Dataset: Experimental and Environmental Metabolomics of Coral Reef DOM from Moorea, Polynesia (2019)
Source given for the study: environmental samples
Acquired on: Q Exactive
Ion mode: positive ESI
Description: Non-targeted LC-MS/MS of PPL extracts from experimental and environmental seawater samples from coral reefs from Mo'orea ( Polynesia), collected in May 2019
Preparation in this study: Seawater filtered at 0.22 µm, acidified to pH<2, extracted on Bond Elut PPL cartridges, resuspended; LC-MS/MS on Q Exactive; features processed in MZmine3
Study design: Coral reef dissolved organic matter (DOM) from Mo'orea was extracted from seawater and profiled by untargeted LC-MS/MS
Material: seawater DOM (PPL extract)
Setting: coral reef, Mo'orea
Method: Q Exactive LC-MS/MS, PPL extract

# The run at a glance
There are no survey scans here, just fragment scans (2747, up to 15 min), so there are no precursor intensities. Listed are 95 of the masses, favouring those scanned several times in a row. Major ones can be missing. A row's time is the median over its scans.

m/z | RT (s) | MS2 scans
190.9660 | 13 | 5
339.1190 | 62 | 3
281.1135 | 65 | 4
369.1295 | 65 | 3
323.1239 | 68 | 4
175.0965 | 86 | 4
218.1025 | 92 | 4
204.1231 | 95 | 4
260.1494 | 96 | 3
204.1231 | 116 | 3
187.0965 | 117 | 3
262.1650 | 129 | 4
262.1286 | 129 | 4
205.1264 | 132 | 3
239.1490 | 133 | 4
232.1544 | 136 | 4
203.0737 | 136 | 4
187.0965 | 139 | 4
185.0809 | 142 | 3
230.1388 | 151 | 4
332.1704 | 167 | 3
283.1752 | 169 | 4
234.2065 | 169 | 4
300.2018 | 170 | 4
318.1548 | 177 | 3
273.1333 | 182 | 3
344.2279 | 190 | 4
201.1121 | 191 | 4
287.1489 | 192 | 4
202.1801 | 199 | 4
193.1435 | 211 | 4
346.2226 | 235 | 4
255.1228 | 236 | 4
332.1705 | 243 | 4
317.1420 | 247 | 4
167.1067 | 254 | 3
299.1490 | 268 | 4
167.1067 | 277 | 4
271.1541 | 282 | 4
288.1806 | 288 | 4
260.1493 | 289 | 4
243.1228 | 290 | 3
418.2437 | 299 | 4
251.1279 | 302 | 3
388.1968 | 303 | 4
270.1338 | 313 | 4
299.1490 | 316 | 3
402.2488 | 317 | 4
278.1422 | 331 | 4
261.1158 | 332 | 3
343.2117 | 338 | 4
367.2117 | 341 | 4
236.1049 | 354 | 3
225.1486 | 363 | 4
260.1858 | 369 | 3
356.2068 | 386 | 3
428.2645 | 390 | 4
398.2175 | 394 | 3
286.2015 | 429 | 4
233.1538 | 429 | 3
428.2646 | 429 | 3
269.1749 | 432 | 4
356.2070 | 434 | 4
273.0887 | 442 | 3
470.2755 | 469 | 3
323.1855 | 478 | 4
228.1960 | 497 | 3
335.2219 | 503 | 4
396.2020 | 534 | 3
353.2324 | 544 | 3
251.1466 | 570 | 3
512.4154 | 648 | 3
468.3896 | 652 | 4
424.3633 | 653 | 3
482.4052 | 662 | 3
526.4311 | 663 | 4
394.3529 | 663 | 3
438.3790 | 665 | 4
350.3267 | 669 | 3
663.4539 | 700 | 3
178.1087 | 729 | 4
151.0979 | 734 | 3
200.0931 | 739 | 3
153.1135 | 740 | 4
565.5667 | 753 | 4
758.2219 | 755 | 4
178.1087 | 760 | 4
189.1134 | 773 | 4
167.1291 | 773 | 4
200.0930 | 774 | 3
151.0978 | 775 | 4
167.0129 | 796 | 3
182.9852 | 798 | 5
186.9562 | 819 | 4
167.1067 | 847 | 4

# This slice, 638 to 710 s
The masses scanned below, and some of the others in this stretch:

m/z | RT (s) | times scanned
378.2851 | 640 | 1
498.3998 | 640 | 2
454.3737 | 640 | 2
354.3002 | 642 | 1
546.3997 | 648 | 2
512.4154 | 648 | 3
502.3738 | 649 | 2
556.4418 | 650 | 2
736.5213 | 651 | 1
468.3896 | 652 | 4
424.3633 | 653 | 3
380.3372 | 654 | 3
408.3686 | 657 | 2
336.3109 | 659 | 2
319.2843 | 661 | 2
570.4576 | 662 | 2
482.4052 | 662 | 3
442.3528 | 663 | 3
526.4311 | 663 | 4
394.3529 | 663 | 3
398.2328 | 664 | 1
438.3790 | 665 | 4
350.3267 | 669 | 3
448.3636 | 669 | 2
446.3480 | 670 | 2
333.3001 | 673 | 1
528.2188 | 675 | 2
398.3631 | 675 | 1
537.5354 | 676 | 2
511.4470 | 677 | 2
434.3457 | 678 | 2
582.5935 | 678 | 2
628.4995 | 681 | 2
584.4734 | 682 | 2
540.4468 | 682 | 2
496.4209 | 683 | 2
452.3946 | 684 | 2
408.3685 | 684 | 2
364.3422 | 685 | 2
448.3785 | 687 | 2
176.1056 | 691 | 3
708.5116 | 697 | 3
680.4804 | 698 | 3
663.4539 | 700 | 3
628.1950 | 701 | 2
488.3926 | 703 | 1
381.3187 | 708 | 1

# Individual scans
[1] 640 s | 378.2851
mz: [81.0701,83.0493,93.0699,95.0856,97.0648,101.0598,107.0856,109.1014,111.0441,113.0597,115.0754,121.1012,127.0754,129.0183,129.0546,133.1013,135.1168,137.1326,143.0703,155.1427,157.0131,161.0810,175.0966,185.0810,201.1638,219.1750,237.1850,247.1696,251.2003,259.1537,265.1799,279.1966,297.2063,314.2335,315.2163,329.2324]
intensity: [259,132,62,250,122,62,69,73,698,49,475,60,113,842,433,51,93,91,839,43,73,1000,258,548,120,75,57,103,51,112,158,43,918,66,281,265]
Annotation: C19H40NO6+; most likely C19H36O6 as [M+NH4]+. No structure assigned. (p = 0.94).
Peak assignments:
  329.2324 C18H33O5+
  315.2163 C17H31O5+
  314.2335 C17H32NO4+
  297.2063 C17H29O4+
  279.1966 C17H27O3+
  265.1799 C16H25O3+
  251.2003 C16H27O2+
  247.1696 C16H23O2+
  201.1638 C15H21+
  185.0810 C9H13O4+
  175.0966 C8H15O4+
  161.0810 C7H13O4+
  155.1427 C10H19O+
  143.0703 C7H11O3+
  137.1326 C10H17+
  135.1168 C10H15+
  129.0546 C6H9O3+
  129.0183 C5H5O4+
  127.0754 C7H11O2+
  115.0754 C6H11O2+
  113.0597 C6H9O2+
  111.0441 C6H7O2+
  109.1014 C8H13+
  107.0856 C8H11+
  101.0598 C5H9O2+
  97.0648 C6H9O+
  95.0856 C7H11+
  93.0699 C7H9+
  83.0493 C5H7O+
  81.0701 C6H9+

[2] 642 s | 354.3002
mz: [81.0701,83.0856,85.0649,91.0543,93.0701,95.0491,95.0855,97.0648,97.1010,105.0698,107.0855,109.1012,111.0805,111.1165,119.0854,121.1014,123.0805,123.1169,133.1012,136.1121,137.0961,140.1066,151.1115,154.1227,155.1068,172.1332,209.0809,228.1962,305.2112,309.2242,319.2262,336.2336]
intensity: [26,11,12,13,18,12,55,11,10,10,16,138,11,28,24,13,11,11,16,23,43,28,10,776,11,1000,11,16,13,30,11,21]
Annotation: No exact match. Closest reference: GABA-C12:0, CCCCCCCCCCCC(=O)NCCCC(=O)O ([M+H]+ 286.2377), shifted by +68.0626 (+C5H8). That gives C21H39NO3 ([M+H]+). The scaffold is a hypothesis.
Peak assignments:
  172.1332 C9H18NO2+
  155.1068 C9H15O2+
  154.1227 C9H16NO+
  137.0961 C9H13O+
  123.1169 C9H15+
  109.1012 C8H13+
  97.1010 C7H13+
  95.0855 C7H11+
  83.0856 C6H11+
  81.0701 C6H9+

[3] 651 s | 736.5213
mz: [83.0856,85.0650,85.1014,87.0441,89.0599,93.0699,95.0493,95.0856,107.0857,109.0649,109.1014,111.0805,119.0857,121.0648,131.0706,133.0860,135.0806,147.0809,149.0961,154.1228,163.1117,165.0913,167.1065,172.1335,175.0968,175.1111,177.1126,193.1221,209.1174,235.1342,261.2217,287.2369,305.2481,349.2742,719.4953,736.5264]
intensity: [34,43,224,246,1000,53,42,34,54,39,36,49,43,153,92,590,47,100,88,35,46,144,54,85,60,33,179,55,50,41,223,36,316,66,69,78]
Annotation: C38H74NO12+; most likely C38H70O12 as [M+NH4]+. No structure assigned. (p = 0.79).
Structure candidates for C38H70O12 [M+NH4]+, most likely first:
  CCCCCCCCCCc1ccc(OCCOCCOCCOCCOCCOCCOCCOCCOCCOCCOCCO)cc1 (in silico), p=0.12
  none of these, p=0.88
Peak assignments:
  736.5264 C38H74NO12+ (precursor)
  719.4953 C38H71O12+ (loss of NH3)
  349.2742 C22H37O3+
  305.2481 C20H33O2+
  261.2217 C18H29O+
  209.1174 C12H17O3+
  193.1221 C12H17O2+
  177.1126 C8H17O4+
  175.0968 C8H15O4+
  172.1335 C9H18NO2+
  167.1065 C10H15O2+
  165.0913 C10H13O2+
  163.1117 C11H15O+
  147.0809 C10H11O+
  131.0706 C6H11O3+
  121.0648 C8H9O+
  119.0857 C9H11+
  111.0805 C7H11O+
  107.0857 C8H11+
  95.0493 C6H7O+
  93.0699 C7H9+
  89.0599 C4H9O2+
  87.0441 C4H7O2+
  85.1014 C6H13+
  85.0650 C5H9O+

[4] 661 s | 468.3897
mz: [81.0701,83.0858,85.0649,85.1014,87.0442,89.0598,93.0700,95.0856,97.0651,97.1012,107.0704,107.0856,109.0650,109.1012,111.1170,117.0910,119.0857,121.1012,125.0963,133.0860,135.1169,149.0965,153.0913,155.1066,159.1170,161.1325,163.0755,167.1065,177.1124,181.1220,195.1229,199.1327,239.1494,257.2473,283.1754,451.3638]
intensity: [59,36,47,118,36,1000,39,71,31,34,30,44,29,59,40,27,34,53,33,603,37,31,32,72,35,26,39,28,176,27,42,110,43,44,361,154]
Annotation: C24H54NO7+; most likely C24H50O7 as [M+NH4]+. No structure assigned. (p = 0.80).
Structure candidates for C24H50O7 [M+NH4]+, most likely first:
  Hexaethylene glycol monododecyl ether, CCCCCCCCCCCCOCCOCCOCCOCCOCCOCCO, p=0.38
  CCCCCCCCCCC(C)OCCOCCOCCOCCOCCOCCO (in silico), p=0.05
  none of these, p=0.57
Peak assignments:
  451.3638 C24H51O7+ (loss of NH3)
  283.1754 C12H27O7+
  257.2473 C16H33O2+
  239.1494 C10H23O6+
  199.1327 C11H19O3+
  195.1229 C8H19O5+
  155.1066 C9H15O2+
  109.1012 C8H13+
  107.0856 C8H11+
  95.0856 C7H11+
  85.1014 C6H13+
  85.0649 C5H9O+
  81.0701 C6H9+

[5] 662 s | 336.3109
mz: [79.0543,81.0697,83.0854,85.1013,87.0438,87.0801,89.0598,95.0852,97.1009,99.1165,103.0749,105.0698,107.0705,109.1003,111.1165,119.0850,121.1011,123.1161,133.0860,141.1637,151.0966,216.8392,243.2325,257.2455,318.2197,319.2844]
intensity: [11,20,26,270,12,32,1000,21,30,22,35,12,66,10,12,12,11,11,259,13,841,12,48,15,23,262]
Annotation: [M+NH4]+ of C18H38O4; probably Triethylene Glycol Monododecyl Ether, CCCCCCCCCCCCOCCOCCOCCO or a near isomer. (p = 0.72).
Peak assignments:
  319.2844 C18H39O4+ (loss of NH3)
  243.2325 C15H31O2+
  151.0966 C6H15O4+
  107.0705 C4H11O3+
  85.1013 C6H13+

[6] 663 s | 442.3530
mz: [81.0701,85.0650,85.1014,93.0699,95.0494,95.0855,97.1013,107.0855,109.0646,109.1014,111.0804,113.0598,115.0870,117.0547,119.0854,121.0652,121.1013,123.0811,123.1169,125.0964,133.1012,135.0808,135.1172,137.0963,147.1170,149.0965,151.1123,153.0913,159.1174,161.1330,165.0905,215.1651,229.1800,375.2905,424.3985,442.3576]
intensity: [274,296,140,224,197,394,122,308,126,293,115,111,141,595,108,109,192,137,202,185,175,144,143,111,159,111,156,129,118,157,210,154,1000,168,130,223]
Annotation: Tentative composition C25H48NO5+.
Peak assignments:
  442.3576 C25H48NO5+ (precursor)
  375.2905 C24H39O3+
  229.1800 C13H25O3+
  215.1651 C12H23O3+
  165.0905 C10H13O2+
  161.1330 C12H17+
  159.1174 C12H15+
  153.0913 C9H13O2+
  151.1123 C10H15O+
  147.1170 C11H15+
  137.0963 C9H13O+
  135.1172 C10H15+
  125.0964 C8H13O+
  123.1169 C9H15+
  121.0652 C8H9O+
  119.0854 C9H11+
  117.0547 C5H9O3+
  113.0598 C6H9O2+
  111.0804 C7H11O+
  109.1014 C8H13+
  109.0646 C7H9O+
  107.0855 C8H11+
  97.1013 C7H13+
  95.0855 C7H11+
  95.0494 C6H7O+
  93.0699 C7H9+
  85.1014 C6H13+
  85.0650 C5H9O+
  81.0701 C6H9+

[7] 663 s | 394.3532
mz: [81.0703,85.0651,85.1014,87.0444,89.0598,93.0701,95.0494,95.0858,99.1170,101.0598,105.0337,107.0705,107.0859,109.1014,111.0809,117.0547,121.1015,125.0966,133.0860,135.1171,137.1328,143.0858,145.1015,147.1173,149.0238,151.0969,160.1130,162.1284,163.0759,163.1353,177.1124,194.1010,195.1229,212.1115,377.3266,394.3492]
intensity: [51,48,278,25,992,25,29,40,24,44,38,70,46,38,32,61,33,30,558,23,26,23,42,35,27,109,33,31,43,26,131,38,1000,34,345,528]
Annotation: Neutral losses: NH3 to 377.3266. By mass alone: 151.0969 C6H15O4+, 117.0547 C5H9O3+, 107.0705 C4H11O3+, 89.0598 C4H9O2+, 85.1014 C6H13+, 81.0703 C6H9+. Often a marker: 89.0598 (polyethylene glycol unit); isomers are possible.

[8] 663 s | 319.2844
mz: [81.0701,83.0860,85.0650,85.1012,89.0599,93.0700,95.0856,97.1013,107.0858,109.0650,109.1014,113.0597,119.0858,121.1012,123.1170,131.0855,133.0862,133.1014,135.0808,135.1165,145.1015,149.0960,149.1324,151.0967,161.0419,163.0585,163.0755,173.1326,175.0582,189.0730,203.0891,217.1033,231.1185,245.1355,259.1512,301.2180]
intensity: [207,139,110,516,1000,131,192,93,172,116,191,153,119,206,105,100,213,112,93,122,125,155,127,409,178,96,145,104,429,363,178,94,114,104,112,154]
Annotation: Appears at about the same time as scan 5, and together they fit one molecule, C18H38O4, as [M+NH4]+ there and [M+H]+ here. So this ion is probably C18H39O4+.
Peak assignments:
  151.0967 C6H15O4+
  149.1324 C11H17+
  135.1165 C10H15+
  123.1170 C9H15+
  119.0858 C9H11+
  113.0597 C6H9O2+
  109.1014 C8H13+
  109.0650 C7H9O+
  107.0858 C8H11+
  97.1013 C7H13+
  95.0856 C7H11+
  93.0700 C7H9+
  85.1012 C6H13+
  85.0650 C5H9O+
  83.0860 C6H11+
  81.0701 C6H9+

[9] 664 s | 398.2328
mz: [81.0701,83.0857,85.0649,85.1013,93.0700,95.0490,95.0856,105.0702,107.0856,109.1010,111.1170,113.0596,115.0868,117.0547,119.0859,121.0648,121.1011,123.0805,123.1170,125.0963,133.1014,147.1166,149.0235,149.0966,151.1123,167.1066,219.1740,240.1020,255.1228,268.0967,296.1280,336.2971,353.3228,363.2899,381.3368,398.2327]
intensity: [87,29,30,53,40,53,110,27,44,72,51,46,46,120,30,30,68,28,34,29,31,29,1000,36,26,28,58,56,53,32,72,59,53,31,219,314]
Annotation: Composition C24H32NO4+; not identified further. (p = 1.00).
Peak assignments:
  398.2327 C24H32NO4+ (precursor)
  296.1280 C18H18NO3+
  240.1020 C15H14NO2+
  219.1740 C15H23O+
  149.0235 C8H5O3+
  117.0547 C5H9O3+
  113.0596 C6H9O2+
  111.1170 C8H15+
  109.1010 C8H13+
  107.0856 C8H11+
  95.0856 C7H11+
  95.0490 C6H7O+
  85.1013 C6H13+
  81.0701 C6H9+

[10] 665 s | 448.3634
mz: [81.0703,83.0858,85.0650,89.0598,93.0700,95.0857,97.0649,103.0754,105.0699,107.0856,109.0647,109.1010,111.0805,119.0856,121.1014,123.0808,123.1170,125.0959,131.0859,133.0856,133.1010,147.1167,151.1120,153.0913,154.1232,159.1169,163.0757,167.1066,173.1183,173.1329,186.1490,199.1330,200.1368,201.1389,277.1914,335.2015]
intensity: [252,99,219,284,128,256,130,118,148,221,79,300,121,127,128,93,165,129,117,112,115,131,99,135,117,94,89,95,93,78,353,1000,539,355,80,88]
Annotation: Composition C24H50NO6+; not identified further. This scan alone may not settle the call. (p = 0.97).
Peak assignments:
  199.1330 C11H19O3+
  186.1490 C10H20NO2+
  173.1329 C13H17+
  173.1183 C9H17O3+
  167.1066 C10H15O2+
  163.0757 C10H11O2+
  159.1169 C12H15+
  154.1232 C9H16NO+
  153.0913 C9H13O2+
  151.1120 C10H15O+
  147.1167 C11H15+
  131.0859 C10H11+
  125.0959 C8H13O+
  123.1170 C9H15+
  119.0856 C9H11+
  111.0805 C7H11O+
  109.1010 C8H13+
  109.0647 C7H9O+
  107.0856 C8H11+
  105.0699 C8H9+
  103.0754 C5H11O2+
  97.0649 C6H9O+
  95.0857 C7H11+
  93.0700 C7H9+
  85.0650 C5H9O+
  83.0858 C6H11+
  81.0703 C6H9+

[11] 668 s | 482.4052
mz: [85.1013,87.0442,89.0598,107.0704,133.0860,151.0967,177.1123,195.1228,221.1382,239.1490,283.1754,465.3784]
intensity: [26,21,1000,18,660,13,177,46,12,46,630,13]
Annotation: C25H56NO7+; most likely C25H52O7 as [M+NH4]+. No structure assigned. (p = 0.89).
Structure candidates for C25H52O7 [M+NH4]+, most likely first:
  CCCCCCCCCCCCCOCCOCCOCCOCCOCCOCCO, p=0.27
  CCCCCCCCCCCC(C)OCCOCCOCCOCCOCCOCCO (in silico), p=0.08
  none of these, p=0.65
Peak assignments:
  283.1754 C12H27O7+
  239.1490 C10H23O6+
  195.1228 C8H19O5+

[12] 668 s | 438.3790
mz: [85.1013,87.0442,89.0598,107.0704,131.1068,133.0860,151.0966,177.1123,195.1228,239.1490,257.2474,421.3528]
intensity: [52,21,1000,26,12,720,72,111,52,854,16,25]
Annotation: C23H52NO6+; most likely C23H48O6 as [M+NH4]+. No structure assigned. (p = 0.89). Class: Organooxygen compounds.
Structure candidates for C23H48O6 [M+NH4]+, most likely first:
  2-[2-[2-[2-(2-tridecoxyethoxy)ethoxy]ethoxy]ethoxy]ethanol, CCCCCCCCCCCCCOCCOCCOCCOCCOCCO, p=0.20
  CCCCCCCCCCCC(C)OCCOCCOCCOCCOCCO (in silico), p=0.11
  none of these, p=0.69
Peak assignments:
  239.1490 C10H23O6+
  195.1228 C8H19O5+
  151.0966 C6H15O4+
  85.1013 C6H13+

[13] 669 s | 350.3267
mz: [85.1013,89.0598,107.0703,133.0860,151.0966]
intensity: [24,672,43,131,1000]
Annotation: Tentatively 2-[2-(2-tridecoxyethoxy)ethoxy]ethanol, CCCCCCCCCCCCCOCCOCCOCCO or a related isomer (C19H40O4, [M+NH4]+). (p = 0.50).
Peak assignments:
  151.0966 C6H15O4+
  107.0703 C4H11O3+

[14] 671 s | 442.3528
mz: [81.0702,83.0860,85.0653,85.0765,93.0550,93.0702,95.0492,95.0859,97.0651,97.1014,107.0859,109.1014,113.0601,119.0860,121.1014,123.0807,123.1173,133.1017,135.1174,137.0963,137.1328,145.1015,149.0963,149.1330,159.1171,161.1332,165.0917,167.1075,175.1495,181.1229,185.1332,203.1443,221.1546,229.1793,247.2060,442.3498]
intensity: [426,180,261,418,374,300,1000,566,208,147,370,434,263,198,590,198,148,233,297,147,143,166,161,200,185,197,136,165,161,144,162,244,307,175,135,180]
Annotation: Tentative composition C25H48NO5+.
Peak assignments:
  442.3498 C25H48NO5+ (precursor)
  229.1793 C13H25O3+
  221.1546 C14H21O2+
  185.1332 C14H17+
  181.1229 C11H17O2+
  167.1075 C10H15O2+
  165.0917 C10H13O2+
  161.1332 C12H17+
  159.1171 C12H15+
  149.1330 C11H17+
  145.1015 C11H13+
  137.1328 C10H17+
  137.0963 C9H13O+
  135.1174 C10H15+
  123.1173 C9H15+
  119.0860 C9H11+
  113.0601 C6H9O2+
  109.1014 C8H13+
  107.0859 C8H11+
  97.1014 C7H13+
  97.0651 C6H9O+
  95.0859 C7H11+
  95.0492 C6H7O+
  93.0702 C7H9+
  93.0550 C3H9O3+
  85.0653 C5H9O+
  83.0860 C6H11+
  81.0702 C6H9+

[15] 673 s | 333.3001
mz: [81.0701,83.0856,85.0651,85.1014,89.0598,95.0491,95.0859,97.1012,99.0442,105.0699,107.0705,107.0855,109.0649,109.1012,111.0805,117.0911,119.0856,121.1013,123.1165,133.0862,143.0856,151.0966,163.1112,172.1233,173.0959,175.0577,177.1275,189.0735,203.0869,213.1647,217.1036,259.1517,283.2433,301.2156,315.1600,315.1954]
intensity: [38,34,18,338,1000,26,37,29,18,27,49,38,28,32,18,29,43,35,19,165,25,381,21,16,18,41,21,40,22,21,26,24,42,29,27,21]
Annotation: Comes out with scan 13, and the two masses fit one molecule, C19H40O4, as [M+NH4]+ there and [M+H]+ here. Tentatively 2-[2-(2-tridecoxyethoxy)ethoxy]ethanol, CCCCCCCCCCCCCOCCOCCOCCO or a related isomer (C19H40O4, [M+H]+). (p = 0.51).
Structure candidates for C19H40O4 [M+H]+, most likely first:
  2-[2-(2-tridecoxyethoxy)ethoxy]ethanol, CCCCCCCCCCCCCOCCOCCOCCO, p=0.18
  none of these, p=0.82
Peak assignments:
  151.0966 C6H15O4+
  119.0856 C9H11+
  107.0705 C4H11O3+
  85.1014 C6H13+

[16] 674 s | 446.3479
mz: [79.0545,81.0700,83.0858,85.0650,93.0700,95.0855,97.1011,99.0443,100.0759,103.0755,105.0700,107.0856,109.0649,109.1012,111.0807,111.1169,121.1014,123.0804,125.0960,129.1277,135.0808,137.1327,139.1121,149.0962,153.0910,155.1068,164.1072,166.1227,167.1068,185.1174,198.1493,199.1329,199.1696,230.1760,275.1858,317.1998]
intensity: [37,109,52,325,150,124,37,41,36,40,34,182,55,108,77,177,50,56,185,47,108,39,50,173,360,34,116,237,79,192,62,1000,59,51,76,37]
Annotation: Tentative composition C24H48NO6+. (p = 0.75).
Peak assignments:
  275.1858 C14H27O5+
  230.1760 C12H24NO3+
  199.1696 C12H23O2+
  199.1329 C11H19O3+
  198.1493 C11H20NO2+
  185.1174 C10H17O3+
  167.1068 C10H15O2+
  166.1227 C10H16NO+
  164.1072 C10H14NO+
  153.0910 C9H13O2+
  139.1121 C9H15O+
  129.1277 C8H17O+
  125.0960 C8H13O+
  111.1169 C8H15+
  111.0807 C7H11O+
  109.1012 C8H13+
  109.0649 C7H9O+
  107.0856 C8H11+
  103.0755 C5H11O2+
  99.0443 C5H7O2+
  95.0855 C7H11+
  93.0700 C7H9+
  85.0650 C5H9O+
  83.0858 C6H11+
  81.0700 C6H9+

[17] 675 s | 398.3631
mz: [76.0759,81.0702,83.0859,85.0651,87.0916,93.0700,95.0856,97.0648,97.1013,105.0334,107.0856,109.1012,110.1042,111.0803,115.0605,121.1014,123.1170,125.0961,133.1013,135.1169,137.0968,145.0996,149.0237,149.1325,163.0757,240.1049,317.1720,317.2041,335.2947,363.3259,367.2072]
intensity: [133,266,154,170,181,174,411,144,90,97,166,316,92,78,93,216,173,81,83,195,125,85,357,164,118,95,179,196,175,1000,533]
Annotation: Composition C24H48NO3+; not identified further. (p = 1.00).
Peak assignments:
  363.3259 C24H43O2+ (loss of H2O + NH3)
  335.2947 C22H39O2+
  149.1325 C11H17+
  137.0968 C9H13O+
  135.1169 C10H15+
  125.0961 C8H13O+
  123.1170 C9H15+
  111.0803 C7H11O+
  109.1012 C8H13+
  107.0856 C8H11+
  105.0334 C7H5O+
  97.1013 C7H13+
  97.0648 C6H9O+
  95.0856 C7H11+
  93.0700 C7H9+
  85.0651 C5H9O+
  83.0859 C6H11+
  81.0702 C6H9+

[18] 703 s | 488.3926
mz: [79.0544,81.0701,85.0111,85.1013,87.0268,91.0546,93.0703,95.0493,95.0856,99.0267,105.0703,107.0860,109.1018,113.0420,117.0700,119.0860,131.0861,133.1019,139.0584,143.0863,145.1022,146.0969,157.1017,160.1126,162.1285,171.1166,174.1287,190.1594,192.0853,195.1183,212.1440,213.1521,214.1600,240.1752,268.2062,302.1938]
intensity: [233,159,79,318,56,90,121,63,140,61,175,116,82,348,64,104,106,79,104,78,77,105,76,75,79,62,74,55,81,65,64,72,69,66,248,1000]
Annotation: Composition C25H55NNaO6+; not identified further. This ion alone may not settle the call. (p = 0.98).
Peak assignments:
  302.1938 C13H29NNaO5+
  190.1594 C13H20N+
  174.1287 C12H16N+
  171.1166 C13H15+
  162.1285 C11H16N+
  160.1126 C11H14N+
  157.1017 C12H13+
  146.0969 C10H12N+
  145.1022 C11H13+
  143.0863 C11H11+
  131.0861 C10H11+
  119.0860 C9H11+
  117.0700 C9H9+
  109.1018 C8H13+
  107.0860 C8H11+
  105.0703 C8H9+
  95.0856 C7H11+
  95.0493 C6H7O+
  93.0703 C7H9+
  91.0546 C7H7+
  85.1013 C6H13+
  81.0701 C6H9+
  79.0544 C6H7+

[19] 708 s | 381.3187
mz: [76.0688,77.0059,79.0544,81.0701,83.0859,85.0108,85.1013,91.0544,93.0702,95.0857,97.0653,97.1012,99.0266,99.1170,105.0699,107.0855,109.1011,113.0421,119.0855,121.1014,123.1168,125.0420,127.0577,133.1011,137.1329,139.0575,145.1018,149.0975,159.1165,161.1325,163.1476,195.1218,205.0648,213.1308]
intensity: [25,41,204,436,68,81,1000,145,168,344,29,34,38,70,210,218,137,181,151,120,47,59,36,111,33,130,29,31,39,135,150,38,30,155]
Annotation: Candidate ion formulas, none certain: C24H45OS+ 0.44. By mass alone: 161.1325 C12H17+, 119.0855 C9H11+, 109.1011 C8H13+, 107.0855 C8H11+, 105.0699 C8H9+, 99.1170 C7H15+, 95.0857 C7H11+, 93.0702 C7H9+, 91.0544 C7H7+, 85.1013 C6H13+, 83.0859 C6H11+, 81.0701 C6H9+, 79.0544 C6H7+.

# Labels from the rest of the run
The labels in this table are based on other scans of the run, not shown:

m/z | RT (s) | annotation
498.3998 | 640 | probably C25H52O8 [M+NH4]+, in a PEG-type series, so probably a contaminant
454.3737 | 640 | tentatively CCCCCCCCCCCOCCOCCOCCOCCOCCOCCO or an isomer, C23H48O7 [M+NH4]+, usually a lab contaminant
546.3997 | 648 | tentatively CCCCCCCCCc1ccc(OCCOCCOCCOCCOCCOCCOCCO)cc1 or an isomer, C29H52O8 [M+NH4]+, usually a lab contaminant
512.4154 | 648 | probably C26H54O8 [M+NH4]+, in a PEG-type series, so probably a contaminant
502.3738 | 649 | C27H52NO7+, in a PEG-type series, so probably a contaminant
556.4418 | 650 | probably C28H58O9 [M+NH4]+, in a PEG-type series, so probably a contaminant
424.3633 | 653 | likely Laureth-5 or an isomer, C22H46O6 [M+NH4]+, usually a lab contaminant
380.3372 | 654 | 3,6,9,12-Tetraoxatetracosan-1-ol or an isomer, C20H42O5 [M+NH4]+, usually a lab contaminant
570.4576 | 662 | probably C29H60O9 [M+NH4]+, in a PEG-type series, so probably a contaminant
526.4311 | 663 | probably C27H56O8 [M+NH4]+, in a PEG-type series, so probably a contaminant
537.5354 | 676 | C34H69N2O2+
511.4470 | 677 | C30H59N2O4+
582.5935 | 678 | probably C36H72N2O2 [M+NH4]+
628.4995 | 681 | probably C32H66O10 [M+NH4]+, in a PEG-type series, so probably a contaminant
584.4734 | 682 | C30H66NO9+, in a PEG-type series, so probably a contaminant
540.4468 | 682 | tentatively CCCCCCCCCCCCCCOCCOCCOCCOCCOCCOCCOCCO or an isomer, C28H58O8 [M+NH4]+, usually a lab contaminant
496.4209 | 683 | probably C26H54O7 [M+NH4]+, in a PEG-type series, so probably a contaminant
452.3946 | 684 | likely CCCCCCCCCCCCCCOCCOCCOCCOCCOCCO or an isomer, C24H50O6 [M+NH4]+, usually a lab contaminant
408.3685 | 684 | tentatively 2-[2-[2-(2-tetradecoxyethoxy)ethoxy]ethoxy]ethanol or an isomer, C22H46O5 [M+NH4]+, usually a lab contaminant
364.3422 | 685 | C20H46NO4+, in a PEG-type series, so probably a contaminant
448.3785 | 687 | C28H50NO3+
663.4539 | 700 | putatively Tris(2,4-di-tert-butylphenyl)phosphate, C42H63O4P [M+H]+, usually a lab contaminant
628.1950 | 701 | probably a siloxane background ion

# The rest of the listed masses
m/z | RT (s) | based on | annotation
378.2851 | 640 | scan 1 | probably C19H36O6 [M+NH4]+
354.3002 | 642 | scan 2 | probably C21H39NO3 [M+H]+
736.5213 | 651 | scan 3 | probably C38H70O12 [M+NH4]+
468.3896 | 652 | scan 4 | probably C24H50O7 [M+NH4]+, in a PEG-type series, so probably a contaminant
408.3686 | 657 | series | likely an ethoxylated polymer, in a series with steps of C2H4O
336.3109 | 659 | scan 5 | likely Triethylene Glycol Monododecyl Ether or an isomer, C18H38O4 [M+NH4]+, usually a lab contaminant
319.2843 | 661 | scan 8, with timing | probably [M+H]+ of the molecule that gives 336.3109 (likely Triethylene Glycol Monododecyl Ether or an isomer), usually a lab contaminant
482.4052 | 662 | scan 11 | probably C25H52O7 [M+NH4]+, in a PEG-type series, so probably a contaminant
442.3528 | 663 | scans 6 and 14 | tentatively C25H48NO5+
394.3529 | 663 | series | likely an ethoxylated polymer, in a series with steps of C2H4O
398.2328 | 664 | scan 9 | C24H32NO4+
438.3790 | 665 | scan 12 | probably C23H48O6 [M+NH4]+, in a PEG-type series, so probably a contaminant
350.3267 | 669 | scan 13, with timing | probably [M+NH4]+ of the molecule that gives 333.3001 (tentatively 2-[2-(2-tridecoxyethoxy)ethoxy]ethanol or an isomer), usually a lab contaminant
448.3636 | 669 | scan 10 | probably C24H50NO6+
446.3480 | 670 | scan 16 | tentatively C24H48NO6+
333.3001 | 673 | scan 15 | tentatively 2-[2-(2-tridecoxyethoxy)ethoxy]ethanol or an isomer, C19H40O4 [M+H]+, usually a lab contaminant
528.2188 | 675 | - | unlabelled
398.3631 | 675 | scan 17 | C24H48NO3+
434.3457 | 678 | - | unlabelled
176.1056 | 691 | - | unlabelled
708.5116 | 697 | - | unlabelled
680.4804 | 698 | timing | probably [M+NH4]+ of the molecule that gives 663.4539 (putatively Tris(2,4-di-tert-butylphenyl)phosphate), usually a lab contaminant
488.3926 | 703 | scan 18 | probably C25H55NNaO6+
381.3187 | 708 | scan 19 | unlabelled

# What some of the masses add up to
- At 659 s, 2 masses probably come from one molecule, likely Triethylene Glycol Monododecyl Ether or an isomer (C18H38O4), usually a lab contaminant: 336.3109 [M+NH4]+ and 319.2843 [M+H]+.
- At 673 s, 2 masses probably come from one molecule, tentatively 2-[2-(2-tridecoxyethoxy)ethoxy]ethanol or an isomer (C19H40O4), usually a lab contaminant: 333.3001 [M+H]+ and 350.3267 [M+NH4]+.
- At 700 s, 2 masses probably come from one molecule, putatively Tris(2,4-di-tert-butylphenyl)phosphate (C42H63O4P), usually a lab contaminant: 663.4539 [M+H]+ and 680.4804 [M+NH4]+.